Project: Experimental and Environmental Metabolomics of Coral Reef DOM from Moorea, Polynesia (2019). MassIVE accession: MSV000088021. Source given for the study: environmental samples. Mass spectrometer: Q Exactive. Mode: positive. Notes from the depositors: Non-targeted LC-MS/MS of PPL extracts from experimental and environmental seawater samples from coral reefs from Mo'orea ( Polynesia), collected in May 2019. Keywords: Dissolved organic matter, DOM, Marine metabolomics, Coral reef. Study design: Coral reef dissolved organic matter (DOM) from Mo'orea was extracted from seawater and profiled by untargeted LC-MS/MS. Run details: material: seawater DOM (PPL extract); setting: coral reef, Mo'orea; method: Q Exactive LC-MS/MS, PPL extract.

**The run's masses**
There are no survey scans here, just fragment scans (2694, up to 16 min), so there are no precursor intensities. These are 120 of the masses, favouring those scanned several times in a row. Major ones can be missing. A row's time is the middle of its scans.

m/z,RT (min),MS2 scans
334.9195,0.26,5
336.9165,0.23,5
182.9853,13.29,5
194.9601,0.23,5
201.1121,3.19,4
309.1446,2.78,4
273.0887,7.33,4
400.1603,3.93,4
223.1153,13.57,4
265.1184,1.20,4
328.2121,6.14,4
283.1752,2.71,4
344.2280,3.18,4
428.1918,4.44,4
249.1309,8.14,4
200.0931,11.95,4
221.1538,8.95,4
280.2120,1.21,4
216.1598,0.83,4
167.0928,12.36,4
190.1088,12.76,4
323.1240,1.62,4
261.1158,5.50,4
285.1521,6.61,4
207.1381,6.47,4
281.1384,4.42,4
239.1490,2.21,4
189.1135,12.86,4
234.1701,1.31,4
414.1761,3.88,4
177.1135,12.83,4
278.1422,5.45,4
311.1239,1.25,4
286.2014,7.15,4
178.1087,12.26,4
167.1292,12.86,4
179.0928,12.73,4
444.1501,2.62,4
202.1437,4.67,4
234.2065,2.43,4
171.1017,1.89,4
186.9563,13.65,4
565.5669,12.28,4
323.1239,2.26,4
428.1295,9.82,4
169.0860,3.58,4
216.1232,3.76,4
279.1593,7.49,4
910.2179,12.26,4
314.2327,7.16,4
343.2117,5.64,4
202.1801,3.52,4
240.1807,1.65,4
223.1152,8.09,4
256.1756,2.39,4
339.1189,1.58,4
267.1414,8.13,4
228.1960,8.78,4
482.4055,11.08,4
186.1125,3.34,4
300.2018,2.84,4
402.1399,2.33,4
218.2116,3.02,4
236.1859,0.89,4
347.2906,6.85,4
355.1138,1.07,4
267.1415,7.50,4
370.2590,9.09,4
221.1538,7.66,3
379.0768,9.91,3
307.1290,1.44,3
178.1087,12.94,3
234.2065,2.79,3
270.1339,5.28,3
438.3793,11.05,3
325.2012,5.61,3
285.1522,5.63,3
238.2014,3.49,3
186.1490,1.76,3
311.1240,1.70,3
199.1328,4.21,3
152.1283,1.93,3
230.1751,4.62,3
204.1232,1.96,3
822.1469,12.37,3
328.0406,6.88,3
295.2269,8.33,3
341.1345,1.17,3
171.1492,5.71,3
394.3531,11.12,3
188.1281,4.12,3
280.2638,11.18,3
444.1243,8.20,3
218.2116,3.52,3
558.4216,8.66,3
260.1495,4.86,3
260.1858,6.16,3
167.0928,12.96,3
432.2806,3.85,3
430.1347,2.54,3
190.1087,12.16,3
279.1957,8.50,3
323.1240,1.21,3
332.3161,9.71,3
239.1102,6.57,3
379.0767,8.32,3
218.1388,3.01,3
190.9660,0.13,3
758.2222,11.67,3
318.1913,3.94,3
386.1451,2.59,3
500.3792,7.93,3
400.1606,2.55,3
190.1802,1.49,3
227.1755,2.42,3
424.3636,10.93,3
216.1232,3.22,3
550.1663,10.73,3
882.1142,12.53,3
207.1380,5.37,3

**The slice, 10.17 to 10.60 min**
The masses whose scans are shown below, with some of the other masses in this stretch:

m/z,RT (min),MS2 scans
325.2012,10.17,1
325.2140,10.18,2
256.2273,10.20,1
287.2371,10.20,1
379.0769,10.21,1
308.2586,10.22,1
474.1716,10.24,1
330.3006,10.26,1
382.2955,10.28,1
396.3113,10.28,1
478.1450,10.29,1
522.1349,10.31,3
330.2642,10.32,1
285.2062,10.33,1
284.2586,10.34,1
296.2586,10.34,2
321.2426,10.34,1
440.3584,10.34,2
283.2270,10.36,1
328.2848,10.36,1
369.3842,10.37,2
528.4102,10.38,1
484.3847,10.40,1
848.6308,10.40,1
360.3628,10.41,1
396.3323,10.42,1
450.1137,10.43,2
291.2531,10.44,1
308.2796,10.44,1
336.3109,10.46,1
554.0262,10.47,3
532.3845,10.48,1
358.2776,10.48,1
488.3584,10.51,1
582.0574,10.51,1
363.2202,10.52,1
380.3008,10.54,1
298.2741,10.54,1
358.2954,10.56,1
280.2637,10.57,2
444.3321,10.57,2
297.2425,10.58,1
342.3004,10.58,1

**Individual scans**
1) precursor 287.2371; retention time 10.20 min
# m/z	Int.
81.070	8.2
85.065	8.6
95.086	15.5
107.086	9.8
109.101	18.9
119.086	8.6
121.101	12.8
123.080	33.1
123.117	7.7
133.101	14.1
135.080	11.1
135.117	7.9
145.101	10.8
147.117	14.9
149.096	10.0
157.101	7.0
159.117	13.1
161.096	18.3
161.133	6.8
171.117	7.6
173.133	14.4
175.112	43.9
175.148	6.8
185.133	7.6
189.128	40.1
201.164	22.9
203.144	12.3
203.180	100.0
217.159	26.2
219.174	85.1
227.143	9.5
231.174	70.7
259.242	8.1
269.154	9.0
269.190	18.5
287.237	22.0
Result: Composition C20H31O+; not identified further. Confidence 1.00.
Annotated peaks: 81.070 = C6H9+; 85.065 = C5H9O+; 95.086 = C7H11+; 107.086 = C8H11+; 109.101 = C8H13+; 119.086 = C9H11+; 123.117 = C9H15+; 135.080 = C9H11O+; 135.117 = C10H15+; 145.101 = C11H13+; 147.117 = C11H15+; 149.096 = C10H13O+; 157.101 = C12H13+; 159.117 = C12H15+; 161.096 = C11H13O+; 161.133 = C12H17+; 171.117 = C13H15+; 173.133 = C13H17+; 175.112 = C12H15O+; 175.148 = C13H19+; 185.133 = C14H17+; 189.128 = C13H17O+; 201.164 = C15H21+; 203.144 = C14H19O+; 203.180 = C15H23+; 217.159 = C15H21O+; 219.174 = C15H23O+; 231.174 = C16H23O+; 259.242 = C19H31+; 287.237 = precursor

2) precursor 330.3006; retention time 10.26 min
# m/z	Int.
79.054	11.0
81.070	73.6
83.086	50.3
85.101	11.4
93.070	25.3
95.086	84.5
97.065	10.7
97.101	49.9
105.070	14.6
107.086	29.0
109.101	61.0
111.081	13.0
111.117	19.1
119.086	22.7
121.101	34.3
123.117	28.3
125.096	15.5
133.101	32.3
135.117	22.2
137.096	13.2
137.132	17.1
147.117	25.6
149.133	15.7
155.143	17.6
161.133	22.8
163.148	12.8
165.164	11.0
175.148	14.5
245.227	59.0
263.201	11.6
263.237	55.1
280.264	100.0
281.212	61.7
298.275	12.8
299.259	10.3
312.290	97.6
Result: Composition C19H40NO3+; not identified further. Confidence 0.99.
Annotated peaks: 79.054 = C6H7+; 81.070 = C6H9+; 83.086 = C6H11+; 85.101 = C6H13+; 93.070 = C7H9+; 95.086 = C7H11+; 97.065 = C6H9O+; 97.101 = C7H13+; 105.070 = C8H9+; 107.086 = C8H11+; 109.101 = C8H13+; 111.081 = C7H11O+; 111.117 = C8H15+; 119.086 = C9H11+; 123.117 = C9H15+; 125.096 = C8H13O+; 135.117 = C10H15+; 137.096 = C9H13O+; 137.132 = C10H17+; 147.117 = C11H15+; 149.133 = C11H17+; 155.143 = C10H19O+; 161.133 = C12H17+; 163.148 = C12H19+; 165.164 = C12H21+; 175.148 = C13H19+; 245.227 = C18H29+; 263.237 = C18H31O+; 280.264 = C18H34NO+; 298.275 = C18H36NO2+; 299.259 = C18H35O3+; 312.290 = C19H38NO2+

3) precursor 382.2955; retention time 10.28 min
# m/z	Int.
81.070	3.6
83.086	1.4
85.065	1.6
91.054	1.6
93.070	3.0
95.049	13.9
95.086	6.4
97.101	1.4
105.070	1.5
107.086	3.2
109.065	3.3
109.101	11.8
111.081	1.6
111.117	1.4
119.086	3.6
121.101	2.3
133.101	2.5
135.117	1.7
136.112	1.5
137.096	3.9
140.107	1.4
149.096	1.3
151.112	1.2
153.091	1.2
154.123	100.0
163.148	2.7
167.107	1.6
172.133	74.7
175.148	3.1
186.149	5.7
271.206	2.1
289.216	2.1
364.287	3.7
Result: Composition C22H40NO4+; not identified further. Confidence 0.99.
Annotated peaks: 95.049 = C6H7O+; 95.086 = C7H11+; 109.101 = C8H13+; 154.123 = C9H16NO+; 172.133 = C9H18NO2+; 186.149 = C10H20NO2+

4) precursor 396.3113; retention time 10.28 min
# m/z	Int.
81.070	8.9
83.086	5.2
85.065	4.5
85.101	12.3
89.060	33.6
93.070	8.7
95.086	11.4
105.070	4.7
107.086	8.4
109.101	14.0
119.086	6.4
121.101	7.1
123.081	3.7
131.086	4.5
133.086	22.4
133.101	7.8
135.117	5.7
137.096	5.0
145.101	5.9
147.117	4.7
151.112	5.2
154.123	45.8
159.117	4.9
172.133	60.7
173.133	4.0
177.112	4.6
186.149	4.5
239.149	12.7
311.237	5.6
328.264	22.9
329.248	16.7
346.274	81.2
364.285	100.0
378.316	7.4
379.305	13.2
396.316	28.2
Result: Composition C23H42NO4+; not identified further. Confidence 0.99.
Annotated peaks: 81.070 = C6H9+; 83.086 = C6H11+; 85.065 = C5H9O+; 85.101 = C6H13+; 93.070 = C7H9+; 95.086 = C7H11+; 105.070 = C8H9+; 107.086 = C8H11+; 109.101 = C8H13+; 119.086 = C9H11+; 131.086 = C10H11+; 135.117 = C10H15+; 137.096 = C9H13O+; 145.101 = C11H13+; 147.117 = C11H15+; 151.112 = C10H15O+; 154.123 = C9H16NO+; 159.117 = C12H15+; 172.133 = C9H18NO2+; 173.133 = C13H17+; 186.149 = C10H20NO2+; 311.237 = C22H31O+; 328.264 = C22H34NO+; 329.248 = C22H33O2+; 346.274 = C22H36NO2+; 364.285 = C22H38NO3+

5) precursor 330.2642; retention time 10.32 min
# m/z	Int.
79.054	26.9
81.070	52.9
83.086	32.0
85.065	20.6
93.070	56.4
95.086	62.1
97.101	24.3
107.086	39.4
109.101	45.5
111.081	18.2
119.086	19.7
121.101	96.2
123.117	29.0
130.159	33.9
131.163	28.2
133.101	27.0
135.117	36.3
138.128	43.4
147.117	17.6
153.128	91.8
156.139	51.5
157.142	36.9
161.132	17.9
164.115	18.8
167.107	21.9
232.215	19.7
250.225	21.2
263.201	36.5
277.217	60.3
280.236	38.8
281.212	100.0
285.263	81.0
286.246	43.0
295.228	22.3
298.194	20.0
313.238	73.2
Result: Composition C18H36NO4+; not identified further. Confidence 1.00.
Annotated peaks: 79.054 = C6H7+; 81.070 = C6H9+; 83.086 = C6H11+; 85.065 = C5H9O+; 93.070 = C7H9+; 95.086 = C7H11+; 97.101 = C7H13+; 107.086 = C8H11+; 109.101 = C8H13+; 111.081 = C7H11O+; 119.086 = C9H11+; 123.117 = C9H15+; 135.117 = C10H15+; 147.117 = C11H15+; 153.128 = C10H17O+; 156.139 = C9H18NO+; 161.132 = C12H17+; 167.107 = C10H15O2+; 263.201 = C17H27O2+; 277.217 = C18H29O2+; 281.212 = C17H29O3+; 295.228 = C18H31O3+; 313.238 = C18H33O4+

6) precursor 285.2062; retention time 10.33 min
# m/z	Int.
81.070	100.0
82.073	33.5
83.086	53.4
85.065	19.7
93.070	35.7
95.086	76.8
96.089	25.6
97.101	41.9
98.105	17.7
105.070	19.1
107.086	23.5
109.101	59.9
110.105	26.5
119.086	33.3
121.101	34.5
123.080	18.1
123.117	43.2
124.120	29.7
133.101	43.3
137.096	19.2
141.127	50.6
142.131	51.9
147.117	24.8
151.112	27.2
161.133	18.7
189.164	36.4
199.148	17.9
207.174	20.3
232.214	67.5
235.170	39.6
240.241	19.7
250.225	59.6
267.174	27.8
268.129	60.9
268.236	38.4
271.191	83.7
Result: Ion C16H29O4+, likely [M+H]+ of C16H28O4; structure open. Confidence 0.87.
Annotated peaks: 81.070 = C6H9+; 83.086 = C6H11+; 85.065 = C5H9O+; 93.070 = C7H9+; 95.086 = C7H11+; 97.101 = C7H13+; 105.070 = C8H9+; 107.086 = C8H11+; 109.101 = C8H13+; 119.086 = C9H11+; 123.117 = C9H15+; 137.096 = C9H13O+; 141.127 = C9H17O+; 147.117 = C11H15+; 151.112 = C10H15O+; 189.164 = C14H21+; 199.148 = C15H19+; 207.174 = C14H23O+; 235.170 = C15H23O2+; 271.191 = C15H27O4+

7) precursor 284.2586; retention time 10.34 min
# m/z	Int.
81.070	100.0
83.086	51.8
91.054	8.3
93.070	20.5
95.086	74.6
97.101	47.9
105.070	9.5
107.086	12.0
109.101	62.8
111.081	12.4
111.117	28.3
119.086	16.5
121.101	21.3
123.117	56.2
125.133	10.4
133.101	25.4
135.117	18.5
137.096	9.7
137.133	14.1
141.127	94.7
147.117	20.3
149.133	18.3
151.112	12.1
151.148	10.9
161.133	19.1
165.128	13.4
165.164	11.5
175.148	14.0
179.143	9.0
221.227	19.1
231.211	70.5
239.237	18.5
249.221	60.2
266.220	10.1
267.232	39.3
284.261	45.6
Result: Composition C17H34NO2+; not identified further. Confidence 1.00.
Annotated peaks: 81.070 = C6H9+; 83.086 = C6H11+; 91.054 = C7H7+; 93.070 = C7H9+; 95.086 = C7H11+; 97.101 = C7H13+; 105.070 = C8H9+; 107.086 = C8H11+; 109.101 = C8H13+; 111.081 = C7H11O+; 111.117 = C8H15+; 119.086 = C9H11+; 123.117 = C9H15+; 125.133 = C9H17+; 135.117 = C10H15+; 137.096 = C9H13O+; 137.133 = C10H17+; 141.127 = C9H17O+; 147.117 = C11H15+; 149.133 = C11H17+; 151.112 = C10H15O+; 151.148 = C11H19+; 165.164 = C12H21+; 221.227 = C16H29+; 231.211 = C17H27+; 239.237 = C16H31O+; 249.221 = C17H29O+; 267.232 = C17H31O2+; 284.261 = precursor

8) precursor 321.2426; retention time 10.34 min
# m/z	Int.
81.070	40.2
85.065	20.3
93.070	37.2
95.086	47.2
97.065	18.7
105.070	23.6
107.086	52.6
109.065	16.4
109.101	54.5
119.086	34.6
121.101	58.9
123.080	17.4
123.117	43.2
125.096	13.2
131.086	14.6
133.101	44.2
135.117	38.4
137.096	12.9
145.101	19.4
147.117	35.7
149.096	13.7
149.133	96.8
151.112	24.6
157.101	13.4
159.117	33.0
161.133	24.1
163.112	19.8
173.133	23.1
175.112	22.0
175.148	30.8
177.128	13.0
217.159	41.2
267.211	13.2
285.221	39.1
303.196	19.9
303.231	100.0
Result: Ion C20H33O3+, likely [M+H]+ of C20H32O3; structure open. Confidence 0.82.
Annotated peaks: 81.070 = C6H9+; 85.065 = C5H9O+; 93.070 = C7H9+; 95.086 = C7H11+; 97.065 = C6H9O+; 105.070 = C8H9+; 107.086 = C8H11+; 109.065 = C7H9O+; 109.101 = C8H13+; 119.086 = C9H11+; 123.117 = C9H15+; 125.096 = C8H13O+; 131.086 = C10H11+; 135.117 = C10H15+; 137.096 = C9H13O+; 145.101 = C11H13+; 147.117 = C11H15+; 149.096 = C10H13O+; 149.133 = C11H17+; 151.112 = C10H15O+; 157.101 = C12H13+; 159.117 = C12H15+; 161.133 = C12H17+; 163.112 = C11H15O+; 173.133 = C13H17+; 175.112 = C12H15O+; 175.148 = C13H19+; 177.128 = C12H17O+; 217.159 = C15H21O+; 267.211 = C20H27+; 285.221 = C20H29O+; 303.231 = C20H31O2+

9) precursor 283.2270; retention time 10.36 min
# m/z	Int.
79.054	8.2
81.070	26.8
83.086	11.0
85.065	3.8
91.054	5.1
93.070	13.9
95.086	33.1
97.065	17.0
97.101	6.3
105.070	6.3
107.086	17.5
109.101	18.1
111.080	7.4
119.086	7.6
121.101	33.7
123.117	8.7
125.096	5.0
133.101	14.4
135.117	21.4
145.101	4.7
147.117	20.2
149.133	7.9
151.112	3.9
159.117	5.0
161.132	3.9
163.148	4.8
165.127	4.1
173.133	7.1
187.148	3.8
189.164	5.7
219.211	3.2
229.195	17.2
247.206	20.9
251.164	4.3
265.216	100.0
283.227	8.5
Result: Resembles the [M+H]+ spectrum of FA 18:2;O (m/z 297.2424); the precursor differs by -CH2. Formula C17H30O3, [M+H]+. Most simply one CH2 fewer (demethylated form or lower homolog), position undetermined. The formula is firmer than the structure.
Annotated peaks: 79.054 = C6H7+; 81.070 = C6H9+; 83.086 = C6H11+; 85.065 = C5H9O+; 91.054 = C7H7+; 93.070 = C7H9+; 95.086 = C7H11+; 97.065 = C6H9O+; 97.101 = C7H13+; 105.070 = C8H9+; 107.086 = C8H11+; 109.101 = C8H13+; 111.080 = C7H11O+; 119.086 = C9H11+; 123.117 = C9H15+; 125.096 = C8H13O+; 135.117 = C10H15+; 145.101 = C11H13+; 147.117 = C11H15+; 149.133 = C11H17+; 151.112 = C10H15O+; 163.148 = C12H19+; 165.127 = C11H17O+; 187.148 = C14H19+; 219.211 = C16H27+; 229.195 = C17H25+; 247.206 = C17H27O+; 265.216 = C17H29O2+; 283.227 = precursor

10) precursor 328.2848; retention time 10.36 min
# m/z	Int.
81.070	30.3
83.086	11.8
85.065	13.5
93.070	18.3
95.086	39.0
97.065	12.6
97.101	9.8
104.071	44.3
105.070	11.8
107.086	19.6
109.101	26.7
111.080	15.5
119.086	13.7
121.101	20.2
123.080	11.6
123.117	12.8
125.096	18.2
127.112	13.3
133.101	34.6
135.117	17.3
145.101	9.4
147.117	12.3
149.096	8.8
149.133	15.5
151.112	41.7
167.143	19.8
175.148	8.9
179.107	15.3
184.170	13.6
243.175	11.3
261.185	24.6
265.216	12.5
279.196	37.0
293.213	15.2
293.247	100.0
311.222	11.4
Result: Composition C19H38NO3+; not identified further. Confidence 0.97.
Annotated peaks: 81.070 = C6H9+; 83.086 = C6H11+; 85.065 = C5H9O+; 93.070 = C7H9+; 95.086 = C7H11+; 97.065 = C6H9O+; 97.101 = C7H13+; 105.070 = C8H9+; 107.086 = C8H11+; 109.101 = C8H13+; 111.080 = C7H11O+; 119.086 = C9H11+; 123.117 = C9H15+; 125.096 = C8H13O+; 127.112 = C8H15O+; 135.117 = C10H15+; 145.101 = C11H13+; 147.117 = C11H15+; 149.096 = C10H13O+; 149.133 = C11H17+; 151.112 = C10H15O+; 167.143 = C11H19O+; 175.148 = C13H19+; 179.107 = C11H15O2+; 184.170 = C11H22NO+; 265.216 = C17H29O2+; 293.247 = C19H33O2+

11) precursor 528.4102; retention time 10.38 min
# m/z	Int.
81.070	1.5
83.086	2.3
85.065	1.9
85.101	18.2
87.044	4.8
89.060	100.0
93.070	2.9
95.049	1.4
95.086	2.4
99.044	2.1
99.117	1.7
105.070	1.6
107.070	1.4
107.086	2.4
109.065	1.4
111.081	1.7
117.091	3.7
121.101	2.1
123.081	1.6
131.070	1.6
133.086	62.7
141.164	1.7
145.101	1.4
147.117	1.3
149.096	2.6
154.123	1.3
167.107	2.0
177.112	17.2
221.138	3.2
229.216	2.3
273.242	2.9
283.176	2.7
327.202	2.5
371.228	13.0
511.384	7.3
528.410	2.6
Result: Ion C26H58NO9+, likely [M+NH4]+ of C26H54O9; structure open. Confidence 0.99. Class: Organooxygen compounds.
Candidates for C26H54O9 [M+NH4]+, with the chance of each: 0.46 CCCCCCCCCCOCCOCCOCCOCCOCCOCCOCCOCCO; 0.05 CC(C)CCCCCCCOCCOCCOCCOCCOCCOCCOCCOCCO; 0.49 not listed
Annotated peaks: 85.101 = C6H13+; 87.044 = C4H7O2+; 89.060 = C4H9O2+; 177.112 = C8H17O4+; 371.228 = C16H35O9+; 511.384 = C26H55O9+; 528.410 = precursor

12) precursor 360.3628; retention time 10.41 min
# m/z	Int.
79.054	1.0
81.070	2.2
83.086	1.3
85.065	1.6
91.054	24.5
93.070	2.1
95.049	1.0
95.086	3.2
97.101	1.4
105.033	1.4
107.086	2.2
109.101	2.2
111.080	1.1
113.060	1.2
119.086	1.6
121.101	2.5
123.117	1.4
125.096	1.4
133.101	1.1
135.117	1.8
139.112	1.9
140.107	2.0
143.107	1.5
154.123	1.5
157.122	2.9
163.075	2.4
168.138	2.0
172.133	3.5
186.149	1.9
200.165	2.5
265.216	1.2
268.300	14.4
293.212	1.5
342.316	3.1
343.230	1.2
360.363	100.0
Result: Composition C25H46N+; not identified further. Confidence 0.98. Class: Benzene and substituted derivatives.
Annotated peaks: 81.070 = C6H9+; 83.086 = C6H11+; 91.054 = C7H7+; 93.070 = C7H9+; 95.086 = C7H11+; 97.101 = C7H13+; 107.086 = C8H11+; 109.101 = C8H13+; 119.086 = C9H11+; 123.117 = C9H15+; 135.117 = C10H15+; 268.300 = C18H38N+; 360.363 = precursor

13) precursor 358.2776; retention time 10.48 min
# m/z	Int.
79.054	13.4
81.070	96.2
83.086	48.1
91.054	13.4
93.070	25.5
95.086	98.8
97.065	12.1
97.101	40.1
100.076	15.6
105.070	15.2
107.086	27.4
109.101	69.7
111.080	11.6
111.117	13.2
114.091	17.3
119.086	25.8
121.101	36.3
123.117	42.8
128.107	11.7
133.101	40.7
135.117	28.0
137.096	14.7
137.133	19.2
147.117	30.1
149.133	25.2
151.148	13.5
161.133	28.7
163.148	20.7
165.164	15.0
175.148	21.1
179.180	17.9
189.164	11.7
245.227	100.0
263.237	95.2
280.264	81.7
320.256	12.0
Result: Best formula C20H39NO2S as [M+H]+; not identified further.
Annotated peaks: 79.054 = C6H7+; 81.070 = C6H9+; 83.086 = C6H11+; 91.054 = C7H7+; 93.070 = C7H9+; 95.086 = C7H11+; 97.065 = C6H9O+; 97.101 = C7H13+; 100.076 = C5H10NO+; 105.070 = C8H9+; 107.086 = C8H11+; 109.101 = C8H13+; 111.080 = C7H11O+; 111.117 = C8H15+; 114.091 = C6H12NO+; 119.086 = C9H11+; 123.117 = C9H15+; 128.107 = C7H14NO+; 135.117 = C10H15+; 137.096 = C9H13O+; 137.133 = C10H17+; 147.117 = C11H15+; 149.133 = C11H17+; 151.148 = C11H19+; 161.133 = C12H17+; 163.148 = C12H19+; 165.164 = C12H21+; 175.148 = C13H19+; 179.180 = C13H23+; 189.164 = C14H21+; 245.227 = C18H29+; 263.237 = C18H31O+; 280.264 = C18H34NO+

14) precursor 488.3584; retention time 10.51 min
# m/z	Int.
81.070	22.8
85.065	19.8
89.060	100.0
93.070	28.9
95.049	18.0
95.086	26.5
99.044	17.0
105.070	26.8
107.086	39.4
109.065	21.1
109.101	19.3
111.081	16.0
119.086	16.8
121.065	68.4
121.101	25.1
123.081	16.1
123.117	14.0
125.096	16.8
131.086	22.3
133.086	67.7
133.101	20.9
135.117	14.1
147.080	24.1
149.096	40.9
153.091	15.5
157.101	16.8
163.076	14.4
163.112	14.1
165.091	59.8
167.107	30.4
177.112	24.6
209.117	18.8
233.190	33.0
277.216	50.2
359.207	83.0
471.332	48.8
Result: Ion C26H50NO7+, likely [M+NH4]+ of C26H46O7; structure open. Confidence 0.97. Class: Benzene and substituted derivatives.
Candidates for C26H46O7 [M+NH4]+, with the chance of each: 0.51 CC(C)(C)CC(C)(C)c1ccc(OCCOCCOCCOCCOCCOCCO)cc1; 0.49 not listed
Annotated peaks: 81.070 = C6H9+; 85.065 = C5H9O+; 93.070 = C7H9+; 95.049 = C6H7O+; 95.086 = C7H11+; 99.044 = C5H7O2+; 105.070 = C8H9+; 107.086 = C8H11+; 109.065 = C7H9O+; 109.101 = C8H13+; 111.081 = C7H11O+; 119.086 = C9H11+; 121.065 = C8H9O+; 123.117 = C9H15+; 125.096 = C8H13O+; 131.086 = C10H11+; 135.117 = C10H15+; 147.080 = C10H11O+; 149.096 = C10H13O+; 153.091 = C9H13O2+; 157.101 = C12H13+; 163.076 = C10H11O2+; 163.112 = C11H15O+; 165.091 = C10H13O2+; 167.107 = C10H15O2+; 209.117 = C12H17O3+; 233.190 = C16H25O+; 359.207 = C18H31O7+; 471.332 = C26H47O7+

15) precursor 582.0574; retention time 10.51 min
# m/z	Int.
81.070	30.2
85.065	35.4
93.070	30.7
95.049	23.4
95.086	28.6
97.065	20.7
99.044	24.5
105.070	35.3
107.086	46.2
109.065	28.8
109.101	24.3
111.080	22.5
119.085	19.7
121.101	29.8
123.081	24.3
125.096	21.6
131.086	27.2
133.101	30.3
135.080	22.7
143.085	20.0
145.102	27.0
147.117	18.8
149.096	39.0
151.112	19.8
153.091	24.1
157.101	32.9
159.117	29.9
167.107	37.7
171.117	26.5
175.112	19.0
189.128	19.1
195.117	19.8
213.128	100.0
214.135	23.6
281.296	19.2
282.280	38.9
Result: Ranked ion formulas (unconfirmed): C19H20NO20+ 0.76. Assuming C19H20NO20+: assigned ions: 175.112 C12H15O+, 167.107 C10H15O2+, 159.117 C12H15+, 157.101 C12H13+, 153.091 C9H13O2+, 151.112 C10H15O+, 149.096 C10H13O+, 147.117 C11H15+, 145.102 C11H13+, 143.085 C11H11+, 135.080 C9H11O+, 131.086 C10H11+, 125.096 C8H13O+, 119.085 C9H11+, 111.080 C7H11O+, 109.101 C8H13+, 109.065 C7H9O+, 107.086 C8H11+, 105.070 C8H9+, 99.044 C5H7O2+, 97.065 C6H9O+, 95.086 C7H11+, 95.049 C6H7O+, 93.070 C7H9+, 85.065 C5H9O+, 81.070 C6H9+.

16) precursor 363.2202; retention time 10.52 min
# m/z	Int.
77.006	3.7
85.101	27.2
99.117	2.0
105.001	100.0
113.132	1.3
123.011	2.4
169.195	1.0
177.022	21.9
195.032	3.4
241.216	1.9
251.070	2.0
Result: Ion C18H35O5S+, likely [M+H]+ of C18H34O5S; structure open. Confidence 0.98. Class: Carboxylic acids and derivatives.
Candidates for C18H34O5S [M+H]+, with the chance of each: 0.12 CCCCCCCCCCCCOC(=O)CCS(=O)CCC(=O)O (in silico); 0.88 not listed
Annotated peaks: 85.101 = C6H13+; 105.001 = C3H5O2S+; 177.022 = C6H9O4S+

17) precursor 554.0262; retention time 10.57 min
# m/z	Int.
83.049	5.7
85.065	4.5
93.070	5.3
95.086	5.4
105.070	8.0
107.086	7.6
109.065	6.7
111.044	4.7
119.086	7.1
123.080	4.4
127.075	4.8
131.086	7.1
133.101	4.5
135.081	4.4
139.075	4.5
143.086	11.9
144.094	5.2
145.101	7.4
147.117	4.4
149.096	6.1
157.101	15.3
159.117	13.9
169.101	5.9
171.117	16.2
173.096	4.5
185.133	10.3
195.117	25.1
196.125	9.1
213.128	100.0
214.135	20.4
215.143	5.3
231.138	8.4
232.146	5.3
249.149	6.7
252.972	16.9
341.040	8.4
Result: Low-mass fragments fit 171.117 C13H15+, 169.101 C13H13+, 159.117 C12H15+, 157.101 C12H13+, 149.096 C10H13O+, 145.101 C11H13+, 143.086 C11H11+, 131.086 C10H11+, 119.086 C9H11+, 109.065 C7H9O+, 107.086 C8H11+, 105.070 C8H9+, 95.086 C7H11+, 93.070 C7H9+, 83.049 C5H7O+.

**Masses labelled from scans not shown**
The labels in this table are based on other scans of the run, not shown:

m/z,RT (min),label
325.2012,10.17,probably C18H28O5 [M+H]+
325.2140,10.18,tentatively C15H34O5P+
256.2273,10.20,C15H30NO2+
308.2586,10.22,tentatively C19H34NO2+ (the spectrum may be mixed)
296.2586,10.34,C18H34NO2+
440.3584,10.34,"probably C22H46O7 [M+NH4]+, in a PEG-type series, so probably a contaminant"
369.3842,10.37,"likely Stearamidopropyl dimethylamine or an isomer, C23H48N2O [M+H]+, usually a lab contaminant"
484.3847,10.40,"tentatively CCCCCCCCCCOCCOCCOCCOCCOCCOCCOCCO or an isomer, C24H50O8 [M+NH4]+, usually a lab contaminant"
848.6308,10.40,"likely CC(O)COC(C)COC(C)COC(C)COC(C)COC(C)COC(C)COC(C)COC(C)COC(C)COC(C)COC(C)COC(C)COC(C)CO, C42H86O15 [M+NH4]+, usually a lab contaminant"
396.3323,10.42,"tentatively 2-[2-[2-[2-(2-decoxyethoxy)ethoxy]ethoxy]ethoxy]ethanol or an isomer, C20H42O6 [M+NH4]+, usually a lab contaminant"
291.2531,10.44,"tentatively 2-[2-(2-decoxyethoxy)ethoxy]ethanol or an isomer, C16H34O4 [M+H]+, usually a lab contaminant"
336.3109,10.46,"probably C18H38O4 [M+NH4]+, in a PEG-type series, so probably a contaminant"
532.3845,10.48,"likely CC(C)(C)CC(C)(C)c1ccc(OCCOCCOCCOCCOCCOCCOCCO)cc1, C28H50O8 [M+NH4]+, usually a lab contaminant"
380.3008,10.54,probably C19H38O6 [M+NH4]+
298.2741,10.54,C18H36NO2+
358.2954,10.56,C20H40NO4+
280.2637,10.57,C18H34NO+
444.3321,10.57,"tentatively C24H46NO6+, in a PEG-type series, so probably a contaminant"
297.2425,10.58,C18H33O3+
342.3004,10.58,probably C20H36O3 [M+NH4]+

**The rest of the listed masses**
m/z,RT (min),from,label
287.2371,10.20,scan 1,C20H31O+
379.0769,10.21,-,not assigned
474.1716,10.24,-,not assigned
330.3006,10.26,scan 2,C19H40NO3+
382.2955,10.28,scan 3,C22H40NO4+
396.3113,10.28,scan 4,C23H42NO4+
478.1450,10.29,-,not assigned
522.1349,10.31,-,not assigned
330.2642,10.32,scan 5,C18H36NO4+
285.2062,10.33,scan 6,probably C16H28O4 [M+H]+
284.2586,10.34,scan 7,C17H34NO2+
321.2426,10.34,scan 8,probably C20H32O3 [M+H]+
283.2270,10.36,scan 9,probably C17H30O3 [M+H]+
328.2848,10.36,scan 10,C19H38NO3+
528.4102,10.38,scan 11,"probably C26H54O9 [M+NH4]+, in a PEG-type series, so probably a contaminant"
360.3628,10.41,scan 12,C25H46N+
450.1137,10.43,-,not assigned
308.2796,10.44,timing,"probably [M+NH4]+ of the molecule that gives 291.2531 (tentatively 2-[2-(2-decoxyethoxy)ethoxy]ethanol or an isomer), usually a lab contaminant"
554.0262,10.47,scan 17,not assigned
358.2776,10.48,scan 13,probably C20H39NO2S [M+H]+
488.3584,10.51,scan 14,"probably C26H46O7 [M+NH4]+, in a PEG-type series, so probably a contaminant"
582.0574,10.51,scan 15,not assigned
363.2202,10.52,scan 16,probably C18H34O5S [M+H]+

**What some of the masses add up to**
- At 10.44 min, 2 masses probably come from one molecule, tentatively 2-[2-(2-decoxyethoxy)ethoxy]ethanol or an isomer (C16H34O4), usually a lab contaminant: 291.2531 [M+H]+ and 308.2796 [M+NH4]+.